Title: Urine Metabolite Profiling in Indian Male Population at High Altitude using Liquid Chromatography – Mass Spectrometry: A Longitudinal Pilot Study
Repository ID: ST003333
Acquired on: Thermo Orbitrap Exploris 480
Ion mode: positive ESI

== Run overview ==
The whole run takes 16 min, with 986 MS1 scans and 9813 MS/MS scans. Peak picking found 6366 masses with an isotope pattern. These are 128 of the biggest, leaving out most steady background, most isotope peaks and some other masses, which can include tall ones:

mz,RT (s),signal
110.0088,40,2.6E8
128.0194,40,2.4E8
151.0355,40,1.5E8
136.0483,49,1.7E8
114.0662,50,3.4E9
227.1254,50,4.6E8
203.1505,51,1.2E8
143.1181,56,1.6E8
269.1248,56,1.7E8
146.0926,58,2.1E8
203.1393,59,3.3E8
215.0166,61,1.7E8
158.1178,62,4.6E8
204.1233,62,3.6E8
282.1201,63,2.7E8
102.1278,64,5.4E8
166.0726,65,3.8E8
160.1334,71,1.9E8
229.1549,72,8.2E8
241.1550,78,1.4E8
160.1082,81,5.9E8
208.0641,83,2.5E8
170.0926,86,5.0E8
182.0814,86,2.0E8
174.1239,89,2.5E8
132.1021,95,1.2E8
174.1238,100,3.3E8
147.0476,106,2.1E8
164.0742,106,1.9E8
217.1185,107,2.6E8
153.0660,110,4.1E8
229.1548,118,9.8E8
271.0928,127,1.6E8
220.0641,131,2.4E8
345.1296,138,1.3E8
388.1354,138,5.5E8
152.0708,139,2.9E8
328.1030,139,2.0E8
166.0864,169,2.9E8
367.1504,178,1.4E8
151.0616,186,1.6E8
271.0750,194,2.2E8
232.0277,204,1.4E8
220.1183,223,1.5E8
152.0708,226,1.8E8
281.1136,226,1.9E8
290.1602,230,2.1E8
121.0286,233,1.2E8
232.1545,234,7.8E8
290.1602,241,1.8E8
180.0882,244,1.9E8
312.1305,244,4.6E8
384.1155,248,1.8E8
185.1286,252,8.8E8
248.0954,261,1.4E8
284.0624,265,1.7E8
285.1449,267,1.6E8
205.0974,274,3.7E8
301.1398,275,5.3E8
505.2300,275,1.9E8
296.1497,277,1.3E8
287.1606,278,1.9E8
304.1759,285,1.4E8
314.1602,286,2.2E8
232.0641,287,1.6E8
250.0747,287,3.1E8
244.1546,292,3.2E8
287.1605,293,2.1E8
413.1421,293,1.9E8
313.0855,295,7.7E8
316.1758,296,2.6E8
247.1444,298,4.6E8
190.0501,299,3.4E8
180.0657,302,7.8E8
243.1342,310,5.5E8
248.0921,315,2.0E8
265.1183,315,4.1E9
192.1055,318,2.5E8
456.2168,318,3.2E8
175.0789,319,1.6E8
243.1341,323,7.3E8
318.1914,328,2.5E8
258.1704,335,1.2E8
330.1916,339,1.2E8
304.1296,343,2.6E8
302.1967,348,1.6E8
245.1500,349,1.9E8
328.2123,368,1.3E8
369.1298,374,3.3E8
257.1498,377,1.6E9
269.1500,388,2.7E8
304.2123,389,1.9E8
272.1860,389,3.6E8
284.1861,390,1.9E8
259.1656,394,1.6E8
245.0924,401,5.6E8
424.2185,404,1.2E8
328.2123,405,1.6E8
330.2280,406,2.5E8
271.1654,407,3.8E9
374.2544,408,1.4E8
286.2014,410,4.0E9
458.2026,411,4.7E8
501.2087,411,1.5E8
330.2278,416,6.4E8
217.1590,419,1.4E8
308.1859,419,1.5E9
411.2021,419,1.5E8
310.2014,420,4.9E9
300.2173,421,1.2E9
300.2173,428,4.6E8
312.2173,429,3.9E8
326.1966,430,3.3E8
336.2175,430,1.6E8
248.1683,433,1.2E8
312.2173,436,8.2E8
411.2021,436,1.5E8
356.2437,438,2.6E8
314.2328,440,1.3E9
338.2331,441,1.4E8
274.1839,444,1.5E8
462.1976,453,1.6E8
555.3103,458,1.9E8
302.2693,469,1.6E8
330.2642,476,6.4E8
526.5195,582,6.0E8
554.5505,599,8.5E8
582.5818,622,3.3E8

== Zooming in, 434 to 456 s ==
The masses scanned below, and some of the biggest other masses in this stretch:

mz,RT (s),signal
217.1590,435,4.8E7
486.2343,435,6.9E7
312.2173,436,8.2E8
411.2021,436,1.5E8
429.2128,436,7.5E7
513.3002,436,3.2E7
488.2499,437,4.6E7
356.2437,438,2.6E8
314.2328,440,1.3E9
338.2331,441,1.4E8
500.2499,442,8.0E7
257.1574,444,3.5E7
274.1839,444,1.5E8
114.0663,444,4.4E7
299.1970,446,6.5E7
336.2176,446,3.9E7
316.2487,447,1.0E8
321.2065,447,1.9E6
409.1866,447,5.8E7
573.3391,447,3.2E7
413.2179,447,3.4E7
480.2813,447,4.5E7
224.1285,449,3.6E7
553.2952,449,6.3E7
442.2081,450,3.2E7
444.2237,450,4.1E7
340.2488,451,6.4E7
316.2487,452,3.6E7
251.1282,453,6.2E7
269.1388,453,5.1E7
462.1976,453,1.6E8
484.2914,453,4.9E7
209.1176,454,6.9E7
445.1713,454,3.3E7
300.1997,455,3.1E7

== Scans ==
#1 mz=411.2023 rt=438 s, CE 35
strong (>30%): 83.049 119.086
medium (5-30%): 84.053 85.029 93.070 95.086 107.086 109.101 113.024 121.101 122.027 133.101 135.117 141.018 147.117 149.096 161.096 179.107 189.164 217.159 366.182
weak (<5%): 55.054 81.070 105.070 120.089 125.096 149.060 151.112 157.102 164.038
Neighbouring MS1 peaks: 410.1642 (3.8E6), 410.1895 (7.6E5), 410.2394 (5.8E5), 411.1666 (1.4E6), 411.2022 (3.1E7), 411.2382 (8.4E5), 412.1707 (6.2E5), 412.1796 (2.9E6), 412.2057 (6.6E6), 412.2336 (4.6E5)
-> Tentative composition C21H31O8+. Confidence 0.80.
Assigned peaks: 81.070 C6H9+; 83.049 C5H7O+; 85.029 C4H5O2+; 93.070 C7H9+; 95.086 C7H11+; 107.086 C8H11+; 109.101 C8H13+; 113.024 C5H5O3+; 119.086 C9H11+; 121.101 C9H13+; 133.101 C10H13+; 135.117 C10H15+; 141.018 C6H5O4+; 147.117 C11H15+; 149.060 C9H9O2+; 149.096 C10H13O+; 151.112 C10H15O+; 157.102 C12H13+; 161.096 C11H13O+; 179.107 C11H15O2+; 189.164 C14H21+; 217.159 C15H21O+

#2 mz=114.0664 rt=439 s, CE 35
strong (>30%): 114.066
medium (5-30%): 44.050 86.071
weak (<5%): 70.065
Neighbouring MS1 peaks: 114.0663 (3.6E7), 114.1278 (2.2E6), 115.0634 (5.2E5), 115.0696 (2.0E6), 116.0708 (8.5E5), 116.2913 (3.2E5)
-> Ion C4H8N3O+, likely [M+H]+ of C4H7N3O; structure open. Confidence 0.78.
Assigned peaks: 44.050 C2H6N+ (C2H2N2O lost); 86.071 C3H8N3+ (CO lost); 114.066 precursor
Candidates for C4H7N3O [M+H]+, with the chance of each: Creatinine, CN1CC(=O)NC1=N (0.30); not listed (0.70)

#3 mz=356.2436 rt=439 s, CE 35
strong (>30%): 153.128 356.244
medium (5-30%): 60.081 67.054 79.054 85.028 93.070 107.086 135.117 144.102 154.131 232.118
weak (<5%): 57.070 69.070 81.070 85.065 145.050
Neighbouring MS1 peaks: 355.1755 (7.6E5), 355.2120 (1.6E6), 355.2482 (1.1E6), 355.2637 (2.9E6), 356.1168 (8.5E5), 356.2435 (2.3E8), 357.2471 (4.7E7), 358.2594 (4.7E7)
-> Ion C19H34NO5+, likely [M+H]+ of C19H33NO5; structure open. Confidence 0.82.
Assigned peaks: 60.081 C3H10N+; 67.054 C5H7+; 79.054 C6H7+; 85.028 C4H5O2+; 85.065 C5H9O+; 93.070 C7H9+; 107.086 C8H11+; 135.117 C10H15+; 144.102 C7H14NO2+; 153.128 C10H17O+; 232.118 C10H18NO5+; 356.244 precursor

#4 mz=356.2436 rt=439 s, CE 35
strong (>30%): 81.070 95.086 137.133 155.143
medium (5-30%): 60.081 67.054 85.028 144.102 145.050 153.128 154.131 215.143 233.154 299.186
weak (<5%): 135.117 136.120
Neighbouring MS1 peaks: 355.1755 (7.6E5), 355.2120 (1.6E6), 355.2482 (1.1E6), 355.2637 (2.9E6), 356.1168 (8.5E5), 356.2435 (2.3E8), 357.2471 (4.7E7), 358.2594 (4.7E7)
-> Tentative composition C19H34NO5+. Confidence 0.76.
Assigned peaks: 60.081 C3H10N+; 67.054 C5H7+; 81.070 C6H9+; 85.028 C4H5O2+; 95.086 C7H11+; 137.133 C10H17+; 144.102 C7H14NO2+; 145.050 C6H9O4+; 153.128 C10H17O+; 155.143 C10H19O+; 299.186 C16H27O5+ (C3H7N lost)

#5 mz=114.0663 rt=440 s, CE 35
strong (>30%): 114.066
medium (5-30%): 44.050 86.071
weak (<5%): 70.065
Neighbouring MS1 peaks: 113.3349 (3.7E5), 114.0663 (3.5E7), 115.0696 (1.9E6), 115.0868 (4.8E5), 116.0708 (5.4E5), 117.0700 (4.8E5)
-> Ion C4H8N3O+, likely [M+H]+ of C4H7N3O; structure open. Confidence 0.78.
Assigned peaks: 44.050 C2H6N+ (C2H2N2O lost); 86.071 C3H8N3+ (CO lost); 114.066 precursor
Candidates for C4H7N3O [M+H]+, with the chance of each: Creatinine, CN1CC(=O)NC1=N (0.36); not listed (0.64)

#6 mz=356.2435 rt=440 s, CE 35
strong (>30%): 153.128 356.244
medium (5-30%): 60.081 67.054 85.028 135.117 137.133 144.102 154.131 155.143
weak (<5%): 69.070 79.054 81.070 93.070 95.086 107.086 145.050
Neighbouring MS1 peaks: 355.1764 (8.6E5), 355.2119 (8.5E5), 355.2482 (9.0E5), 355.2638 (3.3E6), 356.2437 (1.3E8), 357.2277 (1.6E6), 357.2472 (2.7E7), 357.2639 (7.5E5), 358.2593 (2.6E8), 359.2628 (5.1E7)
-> Ion C19H34NO5+, likely [M+H]+ of C19H33NO5; structure open. Confidence 0.82.
Assigned peaks: 60.081 C3H10N+; 67.054 C5H7+; 81.070 C6H9+; 85.028 C4H5O2+; 95.086 C7H11+; 135.117 C10H15+; 137.133 C10H17+; 144.102 C7H14NO2+; 145.050 C6H9O4+; 153.128 C10H17O+; 155.143 C10H19O+; 356.244 precursor

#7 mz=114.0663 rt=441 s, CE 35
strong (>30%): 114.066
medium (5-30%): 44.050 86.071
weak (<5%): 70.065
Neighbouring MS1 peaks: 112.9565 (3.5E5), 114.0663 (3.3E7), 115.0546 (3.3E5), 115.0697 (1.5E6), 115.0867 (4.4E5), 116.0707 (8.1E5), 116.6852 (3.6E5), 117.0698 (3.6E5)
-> Ion C4H8N3O+, likely [M+H]+ of C4H7N3O; structure open. Confidence 0.84.
Assigned peaks: 44.050 C2H6N+ (C2H2N2O lost); 86.071 C3H8N3+ (CO lost); 114.066 precursor
Candidates for C4H7N3O [M+H]+, with the chance of each: Creatinine, CN1CC(=O)NC1=N (0.36); not listed (0.64)

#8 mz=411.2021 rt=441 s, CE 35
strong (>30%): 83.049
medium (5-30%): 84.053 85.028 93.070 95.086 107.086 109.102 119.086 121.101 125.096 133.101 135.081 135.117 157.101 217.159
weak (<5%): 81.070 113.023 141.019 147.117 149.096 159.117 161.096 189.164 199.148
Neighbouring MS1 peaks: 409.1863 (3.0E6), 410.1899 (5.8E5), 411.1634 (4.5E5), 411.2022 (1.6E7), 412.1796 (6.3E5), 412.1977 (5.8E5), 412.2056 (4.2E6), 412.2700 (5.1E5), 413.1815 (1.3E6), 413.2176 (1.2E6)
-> Ion C21H31O8+, likely [M+H]+ of C21H30O8; structure open. Confidence 0.78.
Assigned peaks: 83.049 C5H7O+; 85.028 C4H5O2+; 93.070 C7H9+; 95.086 C7H11+; 107.086 C8H11+; 109.102 C8H13+; 119.086 C9H11+; 121.101 C9H13+; 125.096 C8H13O+; 133.101 C10H13+; 135.081 C9H11O+; 135.117 C10H15+; 141.019 C6H5O4+; 157.101 C12H13+; 189.164 C14H21+; 217.159 C15H21O+

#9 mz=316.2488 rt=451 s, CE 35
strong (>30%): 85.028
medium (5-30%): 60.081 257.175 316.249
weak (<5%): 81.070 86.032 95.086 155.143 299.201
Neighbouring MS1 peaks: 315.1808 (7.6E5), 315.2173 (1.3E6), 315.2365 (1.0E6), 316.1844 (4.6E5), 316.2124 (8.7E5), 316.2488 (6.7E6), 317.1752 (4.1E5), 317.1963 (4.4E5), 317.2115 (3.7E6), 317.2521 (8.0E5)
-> [M+H]+ of CAR 10:0, C17H33NO4; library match, given at the level the spectrum supports.
Assigned peaks: 60.081 C3H10N+; 81.070 C6H9+; 85.028 C4H5O2+; 95.086 C7H11+; 155.143 C10H19O+; 257.175 C14H25O4+ (C3H9N lost); 316.249 precursor

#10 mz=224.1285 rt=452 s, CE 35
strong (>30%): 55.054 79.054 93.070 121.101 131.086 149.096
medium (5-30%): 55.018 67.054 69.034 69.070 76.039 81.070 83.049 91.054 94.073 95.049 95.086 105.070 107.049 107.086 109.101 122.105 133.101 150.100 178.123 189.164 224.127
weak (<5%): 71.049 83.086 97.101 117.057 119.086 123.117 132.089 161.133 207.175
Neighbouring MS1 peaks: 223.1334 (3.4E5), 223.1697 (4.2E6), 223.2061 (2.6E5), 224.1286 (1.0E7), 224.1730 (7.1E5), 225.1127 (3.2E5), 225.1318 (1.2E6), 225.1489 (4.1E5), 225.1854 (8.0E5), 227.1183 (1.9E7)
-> Composition C12H18NO3+; not identified further. Confidence 1.00.
Assigned peaks: 55.018 C3H3O+; 55.054 C4H7+; 67.054 C5H7+; 69.034 C4H5O+; 69.070 C5H9+; 71.049 C4H7O+; 76.039 C2H6NO2+; 79.054 C6H7+; 81.070 C6H9+; 83.049 C5H7O+; 83.086 C6H11+; 91.054 C7H7+; 93.070 C7H9+; 95.049 C6H7O+; 95.086 C7H11+; 97.101 C7H13+; 105.070 C8H9+; 107.049 C7H7O+; 107.086 C8H11+; 109.101 C8H13+; 119.086 C9H11+; 121.101 C9H13+; 131.086 C10H11+ (C2H7NO3 lost); 133.101 C10H13+ (C2H5NO3 lost); 149.096 C10H13O+ (C2H5NO2 lost); 178.123 C11H16NO+ (CH2O2 lost); 224.127 precursor

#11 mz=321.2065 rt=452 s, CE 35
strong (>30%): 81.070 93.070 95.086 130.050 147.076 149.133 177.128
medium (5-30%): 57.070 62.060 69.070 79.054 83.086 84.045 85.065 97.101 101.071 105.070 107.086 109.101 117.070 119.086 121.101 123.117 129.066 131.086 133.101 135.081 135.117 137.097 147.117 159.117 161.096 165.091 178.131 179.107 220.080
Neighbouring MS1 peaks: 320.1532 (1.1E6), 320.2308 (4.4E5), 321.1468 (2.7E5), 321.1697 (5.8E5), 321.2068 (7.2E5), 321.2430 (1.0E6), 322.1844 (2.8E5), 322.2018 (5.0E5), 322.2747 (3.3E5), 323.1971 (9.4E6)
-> Tentative composition C19H29O4+. Another ion of the same compound would help confirm this. Confidence 0.82. The spectrum may be mixed.
Assigned peaks: 57.070 C4H9+; 69.070 C5H9+; 79.054 C6H7+; 81.070 C6H9+; 83.086 C6H11+; 85.065 C5H9O+; 93.070 C7H9+; 95.086 C7H11+; 97.101 C7H13+; 105.070 C8H9+; 107.086 C8H11+; 109.101 C8H13+; 117.070 C9H9+; 119.086 C9H11+; 121.101 C9H13+; 123.117 C9H15+; 131.086 C10H11+; 133.101 C10H13+; 135.081 C9H11O+; 135.117 C10H15+; 137.097 C9H13O+; 147.117 C11H15+; 149.133 C11H17+; 159.117 C12H15+; 161.096 C11H13O+; 165.091 C10H13O2+; 177.128 C12H17O+; 179.107 C11H15O2+

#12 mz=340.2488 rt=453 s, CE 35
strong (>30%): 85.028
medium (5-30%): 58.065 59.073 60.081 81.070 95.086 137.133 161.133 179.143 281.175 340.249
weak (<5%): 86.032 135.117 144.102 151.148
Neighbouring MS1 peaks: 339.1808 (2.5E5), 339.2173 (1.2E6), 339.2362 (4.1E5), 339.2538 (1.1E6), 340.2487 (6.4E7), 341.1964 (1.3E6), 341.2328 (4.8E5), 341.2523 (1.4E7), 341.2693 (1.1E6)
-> CAR 12:2, C19H33NO4, [M+H]+; acylcarnitine by its class-specific fragments.
Assigned peaks: 58.065 C3H8N+; 60.081 C3H10N+; 81.070 C6H9+; 85.028 C4H5O2+; 95.086 C7H11+; 135.117 C10H15+; 137.133 C10H17+; 144.102 C7H14NO2+; 161.133 C12H17+; 179.143 C12H19O+; 281.175 C16H25O4+ (C3H9N lost); 340.249 precursor

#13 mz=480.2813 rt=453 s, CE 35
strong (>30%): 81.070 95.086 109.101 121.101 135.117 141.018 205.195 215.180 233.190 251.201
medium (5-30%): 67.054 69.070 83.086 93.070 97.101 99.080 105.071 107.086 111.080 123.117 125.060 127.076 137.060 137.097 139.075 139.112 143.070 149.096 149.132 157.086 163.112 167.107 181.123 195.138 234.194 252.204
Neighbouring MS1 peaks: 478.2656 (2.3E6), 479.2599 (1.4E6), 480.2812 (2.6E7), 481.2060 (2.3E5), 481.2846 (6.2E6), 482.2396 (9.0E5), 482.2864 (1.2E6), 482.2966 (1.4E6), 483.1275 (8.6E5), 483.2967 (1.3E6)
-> Ion C22H42NO10+, likely [M+NH4]+ of C22H38O10; structure open. Confidence 0.75.
Assigned peaks: 67.054 C5H7+; 69.070 C5H9+; 81.070 C6H9+; 83.086 C6H11+; 93.070 C7H9+; 95.086 C7H11+; 97.101 C7H13+; 99.080 C6H11O+; 105.071 C8H9+; 107.086 C8H11+; 109.101 C8H13+; 111.080 C7H11O+; 121.101 C9H13+; 123.117 C9H15+; 125.060 C7H9O2+; 127.076 C7H11O2+; 135.117 C10H15+; 137.060 C8H9O2+; 137.097 C9H13O+; 139.075 C8H11O2+; 139.112 C9H15O+; 141.018 C6H5O4+; 143.070 C7H11O3+; 149.096 C10H13O+; 149.132 C11H17+; 157.086 C8H13O3+; 163.112 C11H15O+; 167.107 C10H15O2+; 181.123 C11H17O2+; 195.138 C12H19O2+; 205.195 C15H25+; 215.180 C16H23+; 233.190 C16H25O+; 251.201 C16H27O2+

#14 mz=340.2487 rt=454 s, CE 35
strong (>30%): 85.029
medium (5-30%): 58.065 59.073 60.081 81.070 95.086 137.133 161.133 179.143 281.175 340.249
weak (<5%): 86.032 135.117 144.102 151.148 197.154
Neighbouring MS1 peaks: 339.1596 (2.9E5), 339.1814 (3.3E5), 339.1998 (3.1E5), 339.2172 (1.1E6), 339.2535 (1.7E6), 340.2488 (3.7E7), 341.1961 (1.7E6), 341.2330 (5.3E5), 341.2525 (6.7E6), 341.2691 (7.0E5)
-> Fragments are those of a acylcarnitine. Mass fits CAR 12:2, C19H33NO4, as [M+H]+. The chain is known only by its carbons and double bonds.
Assigned peaks: 58.065 C3H8N+; 60.081 C3H10N+; 81.070 C6H9+; 85.029 C4H5O2+; 95.086 C7H11+; 137.133 C10H17+; 161.133 C12H17+; 179.143 C12H19O+; 197.154 C12H21O2+; 281.175 C16H25O4+ (C3H9N lost); 340.249 precursor

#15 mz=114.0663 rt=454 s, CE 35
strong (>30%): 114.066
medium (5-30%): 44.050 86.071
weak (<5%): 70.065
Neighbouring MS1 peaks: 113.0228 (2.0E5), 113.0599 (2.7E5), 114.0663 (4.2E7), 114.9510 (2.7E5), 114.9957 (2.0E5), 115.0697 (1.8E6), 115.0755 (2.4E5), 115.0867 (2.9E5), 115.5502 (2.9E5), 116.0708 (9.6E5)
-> Ion C4H8N3O+, likely [M+H]+ of C4H7N3O; structure open. Confidence 0.90.
Assigned peaks: 44.050 C2H6N+ (C2H2N2O lost); 86.071 C3H8N3+ (CO lost); 114.066 precursor
Candidates for C4H7N3O [M+H]+, with the chance of each: Creatinine, CN1CC(=O)NC1=N (0.36); not listed (0.64)

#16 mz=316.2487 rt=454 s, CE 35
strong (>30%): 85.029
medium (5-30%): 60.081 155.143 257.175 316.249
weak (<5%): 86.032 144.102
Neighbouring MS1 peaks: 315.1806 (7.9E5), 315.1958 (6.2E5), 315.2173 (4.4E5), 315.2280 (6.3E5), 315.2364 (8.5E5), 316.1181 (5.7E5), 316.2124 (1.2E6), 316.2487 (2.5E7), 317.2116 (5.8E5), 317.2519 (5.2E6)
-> CAR 10:0, C17H33NO4, [M+H]+ (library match). Belongs to acylcarnitine.
Assigned peaks: 60.081 C3H10N+; 85.029 C4H5O2+; 144.102 C7H14NO2+; 155.143 C10H19O+; 257.175 C14H25O4+ (C3H9N lost); 316.249 precursor

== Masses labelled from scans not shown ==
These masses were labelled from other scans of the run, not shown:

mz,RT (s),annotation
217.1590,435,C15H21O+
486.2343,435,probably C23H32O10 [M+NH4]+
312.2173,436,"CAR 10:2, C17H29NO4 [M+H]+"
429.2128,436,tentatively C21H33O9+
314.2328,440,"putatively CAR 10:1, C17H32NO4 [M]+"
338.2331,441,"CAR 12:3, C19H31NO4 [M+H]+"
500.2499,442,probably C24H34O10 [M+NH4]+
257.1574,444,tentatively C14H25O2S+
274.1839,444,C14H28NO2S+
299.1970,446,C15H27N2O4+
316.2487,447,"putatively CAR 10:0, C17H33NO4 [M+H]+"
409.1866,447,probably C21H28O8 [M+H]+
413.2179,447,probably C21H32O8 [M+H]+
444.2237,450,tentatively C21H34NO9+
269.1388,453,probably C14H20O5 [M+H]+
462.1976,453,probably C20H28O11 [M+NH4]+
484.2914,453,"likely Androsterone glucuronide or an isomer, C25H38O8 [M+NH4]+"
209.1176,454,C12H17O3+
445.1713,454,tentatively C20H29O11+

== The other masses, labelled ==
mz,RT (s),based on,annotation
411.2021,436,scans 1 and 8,probably C21H30O8 [M+H]+
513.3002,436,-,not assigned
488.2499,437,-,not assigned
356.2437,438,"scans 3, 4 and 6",probably C19H33NO5 [M+H]+
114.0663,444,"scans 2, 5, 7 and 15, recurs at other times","probably C4H7N3O [M+H]+ (perhaps background, or a peak's tail)"
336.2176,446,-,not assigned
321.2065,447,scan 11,tentatively C19H29O4+ (the spectrum may be mixed)
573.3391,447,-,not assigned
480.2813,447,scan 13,probably C22H38O10 [M+NH4]+
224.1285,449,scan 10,C12H18NO3+
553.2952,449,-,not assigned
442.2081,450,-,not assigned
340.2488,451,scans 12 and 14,"CAR 12:2, C19H33NO4 [M+H]+"
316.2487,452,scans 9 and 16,"putatively CAR 10:0, C17H33NO4 [M+H]+"
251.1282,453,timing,probably [M+H-H2O]+ of the molecule that gives 269.1388 (C14H20O5)
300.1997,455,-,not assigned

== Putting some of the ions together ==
- At 453 s, 2 masses probably come from one molecule, C14H20O5: 269.1388 [M+H]+ and 251.1282 [M+H-H2O]+.